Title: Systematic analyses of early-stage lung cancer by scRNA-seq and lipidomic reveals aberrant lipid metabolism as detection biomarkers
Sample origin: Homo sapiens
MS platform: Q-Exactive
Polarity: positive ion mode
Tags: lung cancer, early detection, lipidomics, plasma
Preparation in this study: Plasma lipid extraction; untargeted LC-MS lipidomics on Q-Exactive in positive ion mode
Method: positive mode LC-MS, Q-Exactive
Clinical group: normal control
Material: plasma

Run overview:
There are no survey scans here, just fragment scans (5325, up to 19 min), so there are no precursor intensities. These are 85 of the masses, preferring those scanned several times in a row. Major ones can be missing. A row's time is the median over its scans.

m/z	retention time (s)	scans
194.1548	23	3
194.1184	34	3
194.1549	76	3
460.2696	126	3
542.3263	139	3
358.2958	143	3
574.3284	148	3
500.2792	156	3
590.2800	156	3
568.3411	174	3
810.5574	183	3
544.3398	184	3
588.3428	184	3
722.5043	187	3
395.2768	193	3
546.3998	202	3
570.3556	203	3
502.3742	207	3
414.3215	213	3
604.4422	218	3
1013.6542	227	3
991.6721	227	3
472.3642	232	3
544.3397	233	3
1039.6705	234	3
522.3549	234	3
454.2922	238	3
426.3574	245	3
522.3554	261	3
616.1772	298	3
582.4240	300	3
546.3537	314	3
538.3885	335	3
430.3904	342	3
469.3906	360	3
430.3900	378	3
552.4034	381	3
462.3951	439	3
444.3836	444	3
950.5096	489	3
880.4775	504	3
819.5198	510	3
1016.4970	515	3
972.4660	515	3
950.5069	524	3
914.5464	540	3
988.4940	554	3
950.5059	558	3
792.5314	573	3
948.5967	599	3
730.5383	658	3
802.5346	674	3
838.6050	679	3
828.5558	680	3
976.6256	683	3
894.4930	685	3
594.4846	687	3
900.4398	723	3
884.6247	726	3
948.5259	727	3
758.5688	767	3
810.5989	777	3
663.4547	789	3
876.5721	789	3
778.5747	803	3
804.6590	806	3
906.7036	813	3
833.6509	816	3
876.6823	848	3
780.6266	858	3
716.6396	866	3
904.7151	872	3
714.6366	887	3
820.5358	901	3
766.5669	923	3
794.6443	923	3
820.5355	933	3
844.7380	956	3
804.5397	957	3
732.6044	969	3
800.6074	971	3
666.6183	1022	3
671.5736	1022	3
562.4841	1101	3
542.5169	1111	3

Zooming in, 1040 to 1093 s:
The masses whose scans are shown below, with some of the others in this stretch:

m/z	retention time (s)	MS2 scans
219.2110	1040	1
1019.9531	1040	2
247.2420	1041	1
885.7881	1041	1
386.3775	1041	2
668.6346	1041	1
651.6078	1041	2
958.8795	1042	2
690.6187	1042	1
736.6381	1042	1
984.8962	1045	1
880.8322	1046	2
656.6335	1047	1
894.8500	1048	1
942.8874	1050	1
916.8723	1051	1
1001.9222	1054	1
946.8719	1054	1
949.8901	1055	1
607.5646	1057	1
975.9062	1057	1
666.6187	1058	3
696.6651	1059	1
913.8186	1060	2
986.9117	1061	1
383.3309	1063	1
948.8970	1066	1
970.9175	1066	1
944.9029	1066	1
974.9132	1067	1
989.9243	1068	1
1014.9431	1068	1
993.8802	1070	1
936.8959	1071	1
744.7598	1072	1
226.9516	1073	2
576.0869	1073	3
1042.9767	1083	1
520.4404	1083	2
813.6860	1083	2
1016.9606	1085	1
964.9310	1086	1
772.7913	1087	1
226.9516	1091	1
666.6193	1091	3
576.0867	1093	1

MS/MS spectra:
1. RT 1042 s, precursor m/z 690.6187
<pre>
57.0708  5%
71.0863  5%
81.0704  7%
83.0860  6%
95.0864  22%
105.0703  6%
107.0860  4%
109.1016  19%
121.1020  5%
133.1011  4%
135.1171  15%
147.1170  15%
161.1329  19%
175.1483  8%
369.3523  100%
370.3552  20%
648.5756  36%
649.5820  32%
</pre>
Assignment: The ion is C45H81NNaO2+. Another ion of the same compound would help confirm this.
Peaks:
  648.5756 C42H75NNaO2+ (C3H6 lost)
  175.1483 C13H19+
  161.1329 C12H17+
  147.1170 C11H15+
  135.1171 C10H15+
  133.1011 C10H13+
  121.1020 C9H13+
  109.1016 C8H13+
  107.0860 C8H11+
  105.0703 C8H9+
  95.0864 C7H11+
  83.0860 C6H11+
  81.0704 C6H9+
  71.0863 C5H11+
  57.0708 C4H9+

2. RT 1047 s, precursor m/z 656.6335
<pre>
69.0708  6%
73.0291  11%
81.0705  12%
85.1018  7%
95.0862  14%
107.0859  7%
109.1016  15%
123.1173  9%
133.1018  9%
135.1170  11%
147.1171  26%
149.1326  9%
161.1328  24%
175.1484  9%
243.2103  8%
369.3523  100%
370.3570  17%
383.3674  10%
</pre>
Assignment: cholesteryl ester; CE 17:0; C44H78O2; [M+NH4]+. Branching and the place of the chain on the backbone are not determined.
Peaks:
  383.3674 C28H47+
  369.3523 C27H45+
  243.2103 C18H27+
  175.1484 C13H19+
  161.1328 C12H17+
  149.1326 C11H17+
  147.1171 C11H15+
  135.1170 C10H15+
  133.1018 C10H13+
  123.1173 C9H15+
  109.1016 C8H13+
  107.0859 C8H11+
  95.0862 C7H11+
  85.1018 C6H13+
  81.0705 C6H9+
  73.0291 C3H5O2+
  69.0708 C5H9+

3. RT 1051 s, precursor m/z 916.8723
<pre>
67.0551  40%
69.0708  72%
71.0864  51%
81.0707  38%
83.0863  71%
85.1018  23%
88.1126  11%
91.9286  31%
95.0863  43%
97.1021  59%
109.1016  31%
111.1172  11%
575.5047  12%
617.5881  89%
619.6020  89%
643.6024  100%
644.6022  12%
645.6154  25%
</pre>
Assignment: C59H114NO5+; most likely C59H110O5 as [M+NH4]+. No structure assigned.
Peaks:
  644.6022 C42H78NO3+
  643.6024 C43H79O3+
  619.6020 C41H79O3+
  617.5881 C41H77O3+
  575.5047 C37H67O4+
  111.1172 C8H15+
  109.1016 C8H13+
  97.1021 C7H13+
  95.0863 C7H11+
  85.1018 C6H13+
  83.0863 C6H11+
  81.0707 C6H9+
  71.0864 C5H11+
  69.0708 C5H9+
  67.0551 C5H7+

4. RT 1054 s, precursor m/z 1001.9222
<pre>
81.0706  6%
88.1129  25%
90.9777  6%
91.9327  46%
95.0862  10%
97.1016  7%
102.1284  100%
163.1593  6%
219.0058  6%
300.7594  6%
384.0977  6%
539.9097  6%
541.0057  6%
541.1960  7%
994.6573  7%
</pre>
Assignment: The ion is C63H121N2O6+. Another ion of the same compound would help confirm this.
Peaks:
  102.1284 C6H16N+
  97.1016 C7H13+
  95.0862 C7H11+
  88.1129 C5H14N+
  81.0706 C6H9+

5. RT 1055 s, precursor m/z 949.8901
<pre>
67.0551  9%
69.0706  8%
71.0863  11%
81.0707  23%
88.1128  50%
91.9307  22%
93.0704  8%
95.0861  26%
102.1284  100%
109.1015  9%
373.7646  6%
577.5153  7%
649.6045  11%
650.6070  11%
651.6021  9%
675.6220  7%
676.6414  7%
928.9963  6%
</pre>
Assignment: The ion is C59H117N2O6+. Another ion of the same compound would help confirm this.
Peaks:
  651.6021 C40H79N2O4+
  650.6070 C41H80NO4+
  577.5153 C32H69N2O6+
  109.1015 C8H13+
  102.1284 C6H16N+
  95.0861 C7H11+
  93.0704 C7H9+
  88.1128 C5H14N+
  81.0707 C6H9+
  71.0863 C5H11+
  69.0706 C5H9+
  67.0551 C5H7+

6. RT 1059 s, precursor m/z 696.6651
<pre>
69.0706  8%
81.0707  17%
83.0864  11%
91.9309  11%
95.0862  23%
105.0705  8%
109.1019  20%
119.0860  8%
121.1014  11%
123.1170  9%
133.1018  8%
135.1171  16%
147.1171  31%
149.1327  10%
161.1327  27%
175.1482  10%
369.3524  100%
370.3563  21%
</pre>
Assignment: Lipid: CE 20:1 (C47H82O2, [M+NH4]+).
Peaks:
  369.3524 C27H45+
  175.1482 C13H19+
  161.1327 C12H17+
  149.1327 C11H17+
  147.1171 C11H15+
  135.1171 C10H15+
  133.1018 C10H13+
  123.1170 C9H15+
  121.1014 C9H13+
  119.0860 C9H11+
  109.1019 C8H13+
  105.0705 C8H9+
  95.0862 C7H11+
  83.0864 C6H11+
  81.0707 C6H9+
  69.0706 C5H9+

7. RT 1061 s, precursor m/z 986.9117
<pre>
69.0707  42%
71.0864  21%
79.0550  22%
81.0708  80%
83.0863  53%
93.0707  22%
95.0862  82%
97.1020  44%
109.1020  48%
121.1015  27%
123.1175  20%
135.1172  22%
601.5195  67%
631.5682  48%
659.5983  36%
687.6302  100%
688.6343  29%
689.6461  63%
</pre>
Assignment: triacylglycerol; TG 60:3; C63H116O6; [M+NH4]+. Sum composition; the individual chains are not resolved.
Peaks:
  689.6461 C45H85O4+
  687.6302 C45H83O4+
  659.5983 C43H79O4+
  631.5682 C41H75O4+
  601.5195 C39H69O4+
  135.1172 C10H15+
  123.1175 C9H15+
  121.1015 C9H13+
  109.1020 C8H13+
  97.1020 C7H13+
  95.0862 C7H11+
  93.0707 C7H9+
  83.0863 C6H11+
  81.0708 C6H9+
  79.0550 C6H7+
  71.0864 C5H11+
  69.0707 C5H9+

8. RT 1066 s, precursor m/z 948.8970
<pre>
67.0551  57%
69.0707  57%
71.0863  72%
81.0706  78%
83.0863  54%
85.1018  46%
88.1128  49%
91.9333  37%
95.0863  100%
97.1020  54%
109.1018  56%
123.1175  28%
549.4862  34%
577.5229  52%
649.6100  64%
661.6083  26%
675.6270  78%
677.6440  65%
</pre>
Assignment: The ion is C60H118NO6+.
Peaks:
  677.6440 C44H85O4+
  577.5229 C37H69O4+
  123.1175 C9H15+
  109.1018 C8H13+
  97.1020 C7H13+
  95.0863 C7H11+
  85.1018 C6H13+
  83.0863 C6H11+
  81.0706 C6H9+
  71.0863 C5H11+
  69.0707 C5H9+
  67.0551 C5H7+

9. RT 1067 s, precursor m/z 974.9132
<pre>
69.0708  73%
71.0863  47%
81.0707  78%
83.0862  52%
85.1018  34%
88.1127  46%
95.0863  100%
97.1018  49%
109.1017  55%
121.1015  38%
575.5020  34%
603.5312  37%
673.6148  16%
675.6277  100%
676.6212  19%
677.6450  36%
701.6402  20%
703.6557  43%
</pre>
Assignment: The ion is C62H120NO6+.
Peaks:
  677.6450 C44H85O4+
  675.6277 C44H83O4+
  673.6148 C44H81O4+
  121.1015 C9H13+
  109.1017 C8H13+
  97.1018 C7H13+
  95.0863 C7H11+
  85.1018 C6H13+
  83.0862 C6H11+
  81.0707 C6H9+
  71.0863 C5H11+
  69.0708 C5H9+

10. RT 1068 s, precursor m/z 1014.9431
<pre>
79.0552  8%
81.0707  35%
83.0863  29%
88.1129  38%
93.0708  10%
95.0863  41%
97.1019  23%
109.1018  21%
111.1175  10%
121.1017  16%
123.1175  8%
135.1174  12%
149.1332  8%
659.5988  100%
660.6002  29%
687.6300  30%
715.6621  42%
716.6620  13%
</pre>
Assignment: The ion is C65H124NO6+.
Peaks:
  716.6620 C46H86NO4+
  715.6621 C47H87O4+
  687.6300 C45H83O4+
  659.5988 C43H79O4+
  149.1332 C11H17+
  135.1174 C10H15+
  123.1175 C9H15+
  121.1017 C9H13+
  111.1175 C8H15+
  109.1018 C8H13+
  97.1019 C7H13+
  95.0863 C7H11+
  93.0708 C7H9+
  83.0863 C6H11+
  81.0707 C6H9+
  79.0552 C6H7+

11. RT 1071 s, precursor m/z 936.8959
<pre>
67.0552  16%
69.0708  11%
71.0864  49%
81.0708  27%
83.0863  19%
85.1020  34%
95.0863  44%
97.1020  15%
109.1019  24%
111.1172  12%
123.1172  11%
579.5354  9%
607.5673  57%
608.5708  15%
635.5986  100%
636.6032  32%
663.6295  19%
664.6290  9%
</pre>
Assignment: [M+NH4]+ of TG 56:0, C59H114O6 (rule-based lipid annotation). Sum composition; the individual chains are not resolved.
Peaks:
  664.6290 C42H82NO4+
  663.6295 C43H83O4+
  635.5986 C41H79O4+
  607.5673 C39H75O4+
  579.5354 C37H71O4+
  123.1172 C9H15+
  111.1172 C8H15+
  109.1019 C8H13+
  97.1020 C7H13+
  95.0863 C7H11+
  85.1020 C6H13+
  83.0863 C6H11+
  81.0708 C6H9+
  71.0864 C5H11+
  69.0708 C5H9+
  67.0552 C5H7+

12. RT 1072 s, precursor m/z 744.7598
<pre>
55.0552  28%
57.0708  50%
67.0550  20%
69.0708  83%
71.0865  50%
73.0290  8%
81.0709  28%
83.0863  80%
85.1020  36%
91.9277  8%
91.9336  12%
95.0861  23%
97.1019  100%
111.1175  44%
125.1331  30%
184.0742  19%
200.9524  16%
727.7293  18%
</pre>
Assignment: Best ion formula, uncertain: C50H98NO2+.
Peaks:
  125.1331 C9H17+
  111.1175 C8H15+
  97.1019 C7H13+
  95.0861 C7H11+
  85.1020 C6H13+
  83.0863 C6H11+
  81.0709 C6H9+
  73.0290 C3H5O2+
  71.0865 C5H11+
  69.0708 C5H9+
  67.0550 C5H7+
  57.0708 C4H9+
  55.0552 C4H7+

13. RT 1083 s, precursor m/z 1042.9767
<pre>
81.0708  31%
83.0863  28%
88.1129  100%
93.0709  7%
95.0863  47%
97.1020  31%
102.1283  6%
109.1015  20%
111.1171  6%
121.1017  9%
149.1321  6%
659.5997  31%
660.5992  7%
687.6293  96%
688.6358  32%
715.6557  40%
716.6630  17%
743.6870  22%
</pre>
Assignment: Best ion formula, uncertain: C65H129NNaO6+. Another ion of the same compound would help confirm this.
Peaks:
  687.6293 C43H84NaO4+
  660.5992 C40H79NNaO4+
  659.5997 C41H80NaO4+
  121.1017 C9H13+
  111.1171 C8H15+
  109.1015 C8H13+
  102.1283 C6H16N+
  97.1020 C7H13+
  95.0863 C7H11+
  93.0709 C7H9+
  88.1129 C5H14N+
  83.0863 C6H11+
  81.0708 C6H9+

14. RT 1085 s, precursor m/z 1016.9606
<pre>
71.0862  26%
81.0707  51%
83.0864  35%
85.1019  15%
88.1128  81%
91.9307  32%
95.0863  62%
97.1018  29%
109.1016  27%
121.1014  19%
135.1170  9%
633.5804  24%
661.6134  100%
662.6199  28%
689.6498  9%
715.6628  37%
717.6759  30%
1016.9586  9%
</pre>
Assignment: The ion is C65H126NO6+.
Peaks:
  1016.9586 C65H126NO6+ (precursor)
  717.6759 C47H89O4+
  715.6628 C47H87O4+
  689.6498 C45H85O4+
  661.6134 C43H81O4+
  633.5804 C41H77O4+
  135.1170 C10H15+
  121.1014 C9H13+
  109.1016 C8H13+
  97.1018 C7H13+
  95.0863 C7H11+
  85.1019 C6H13+
  83.0864 C6H11+
  81.0707 C6H9+
  71.0862 C5H11+

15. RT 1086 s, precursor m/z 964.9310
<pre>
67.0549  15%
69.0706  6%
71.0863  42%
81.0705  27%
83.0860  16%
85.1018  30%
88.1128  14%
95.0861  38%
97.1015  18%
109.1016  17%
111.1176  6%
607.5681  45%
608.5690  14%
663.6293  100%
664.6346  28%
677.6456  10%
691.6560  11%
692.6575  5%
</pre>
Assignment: The ion is C61H122NO6+.
Peaks:
  677.6456 C44H85O4+
  663.6293 C43H83O4+
  607.5681 C39H75O4+
  111.1176 C8H15+
  109.1016 C8H13+
  97.1015 C7H13+
  95.0861 C7H11+
  85.1018 C6H13+
  83.0860 C6H11+
  81.0705 C6H9+
  71.0863 C5H11+
  69.0706 C5H9+
  67.0549 C5H7+

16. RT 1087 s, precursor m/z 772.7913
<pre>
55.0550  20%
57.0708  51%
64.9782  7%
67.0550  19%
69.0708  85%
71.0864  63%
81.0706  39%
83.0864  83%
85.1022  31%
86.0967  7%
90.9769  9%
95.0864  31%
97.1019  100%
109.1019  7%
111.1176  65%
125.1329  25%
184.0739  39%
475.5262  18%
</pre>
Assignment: Small ions: 125.1329 C9H17+, 111.1176 C8H15+, 109.1019 C8H13+, 97.1019 C7H13+, 95.0864 C7H11+, 86.0967 C5H12N+, 85.1022 C6H13+, 83.0864 C6H11+, 81.0706 C6H9+, 71.0864 C5H11+, 69.0708 C5H9+, 67.0550 C5H7+, 57.0708 C4H9+, 55.0550 C4H7+.

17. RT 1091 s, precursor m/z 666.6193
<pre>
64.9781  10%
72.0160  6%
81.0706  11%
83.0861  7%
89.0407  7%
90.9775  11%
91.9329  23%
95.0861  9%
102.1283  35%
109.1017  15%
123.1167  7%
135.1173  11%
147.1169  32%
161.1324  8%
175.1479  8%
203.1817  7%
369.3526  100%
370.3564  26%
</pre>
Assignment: The ion is C45H80NO2+.
Peaks:
  369.3526 C27H45+
  203.1817 C15H23+
  175.1479 C13H19+
  161.1324 C12H17+
  147.1169 C11H15+
  135.1173 C10H15+
  123.1167 C9H15+
  109.1017 C8H13+
  95.0861 C7H11+
  83.0861 C6H11+
  81.0706 C6H9+

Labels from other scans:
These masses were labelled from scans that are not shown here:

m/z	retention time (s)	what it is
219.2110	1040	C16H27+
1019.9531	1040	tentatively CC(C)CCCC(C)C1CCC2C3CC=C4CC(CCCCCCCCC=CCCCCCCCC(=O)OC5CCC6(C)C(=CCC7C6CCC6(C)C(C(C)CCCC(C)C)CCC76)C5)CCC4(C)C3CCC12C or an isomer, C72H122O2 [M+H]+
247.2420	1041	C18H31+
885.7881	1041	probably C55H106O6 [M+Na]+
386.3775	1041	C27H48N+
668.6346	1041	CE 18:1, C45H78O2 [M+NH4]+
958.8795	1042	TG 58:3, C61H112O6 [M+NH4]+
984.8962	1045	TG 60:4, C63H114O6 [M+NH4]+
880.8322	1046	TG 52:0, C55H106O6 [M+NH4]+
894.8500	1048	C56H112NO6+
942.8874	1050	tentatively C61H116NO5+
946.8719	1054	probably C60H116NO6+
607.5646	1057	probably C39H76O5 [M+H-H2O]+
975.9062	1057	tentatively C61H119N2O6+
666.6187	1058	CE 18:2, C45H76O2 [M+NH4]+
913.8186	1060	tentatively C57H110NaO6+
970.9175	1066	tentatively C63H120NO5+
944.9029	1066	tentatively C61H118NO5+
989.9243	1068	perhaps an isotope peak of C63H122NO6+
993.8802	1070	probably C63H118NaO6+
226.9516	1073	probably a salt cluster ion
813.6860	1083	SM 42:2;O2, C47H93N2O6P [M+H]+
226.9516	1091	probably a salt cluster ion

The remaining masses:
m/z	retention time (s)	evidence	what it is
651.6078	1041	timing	probably [M+H]+ of the molecule that gives 668.6346 (CE 18:1)
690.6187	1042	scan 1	probably C45H81NNaO2+
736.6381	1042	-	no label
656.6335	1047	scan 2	CE 17:0, C44H78O2 [M+NH4]+
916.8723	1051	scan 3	probably C59H110O5 [M+NH4]+
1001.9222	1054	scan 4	probably C63H121N2O6+
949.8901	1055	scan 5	probably C59H117N2O6+
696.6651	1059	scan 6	CE 20:1, C47H82O2 [M+NH4]+
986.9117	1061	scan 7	TG 60:3, C63H116O6 [M+NH4]+
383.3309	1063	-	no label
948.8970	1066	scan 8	C60H118NO6+
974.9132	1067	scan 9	C62H120NO6+
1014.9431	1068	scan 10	C65H124NO6+
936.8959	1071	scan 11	TG 56:0, C59H114O6 [M+NH4]+
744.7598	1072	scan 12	tentatively C50H98NO2+
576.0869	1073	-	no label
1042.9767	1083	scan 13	tentatively C65H129NNaO6+
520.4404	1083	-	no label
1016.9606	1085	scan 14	C65H126NO6+
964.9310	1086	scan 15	C61H122NO6+
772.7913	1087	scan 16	no label
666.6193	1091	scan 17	C45H80NO2+
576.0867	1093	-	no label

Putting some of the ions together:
- At 1041 s, 2 masses probably come from one molecule, CE 18:1 (C45H78O2): 668.6346 [M+NH4]+ and 651.6078 [M+H]+.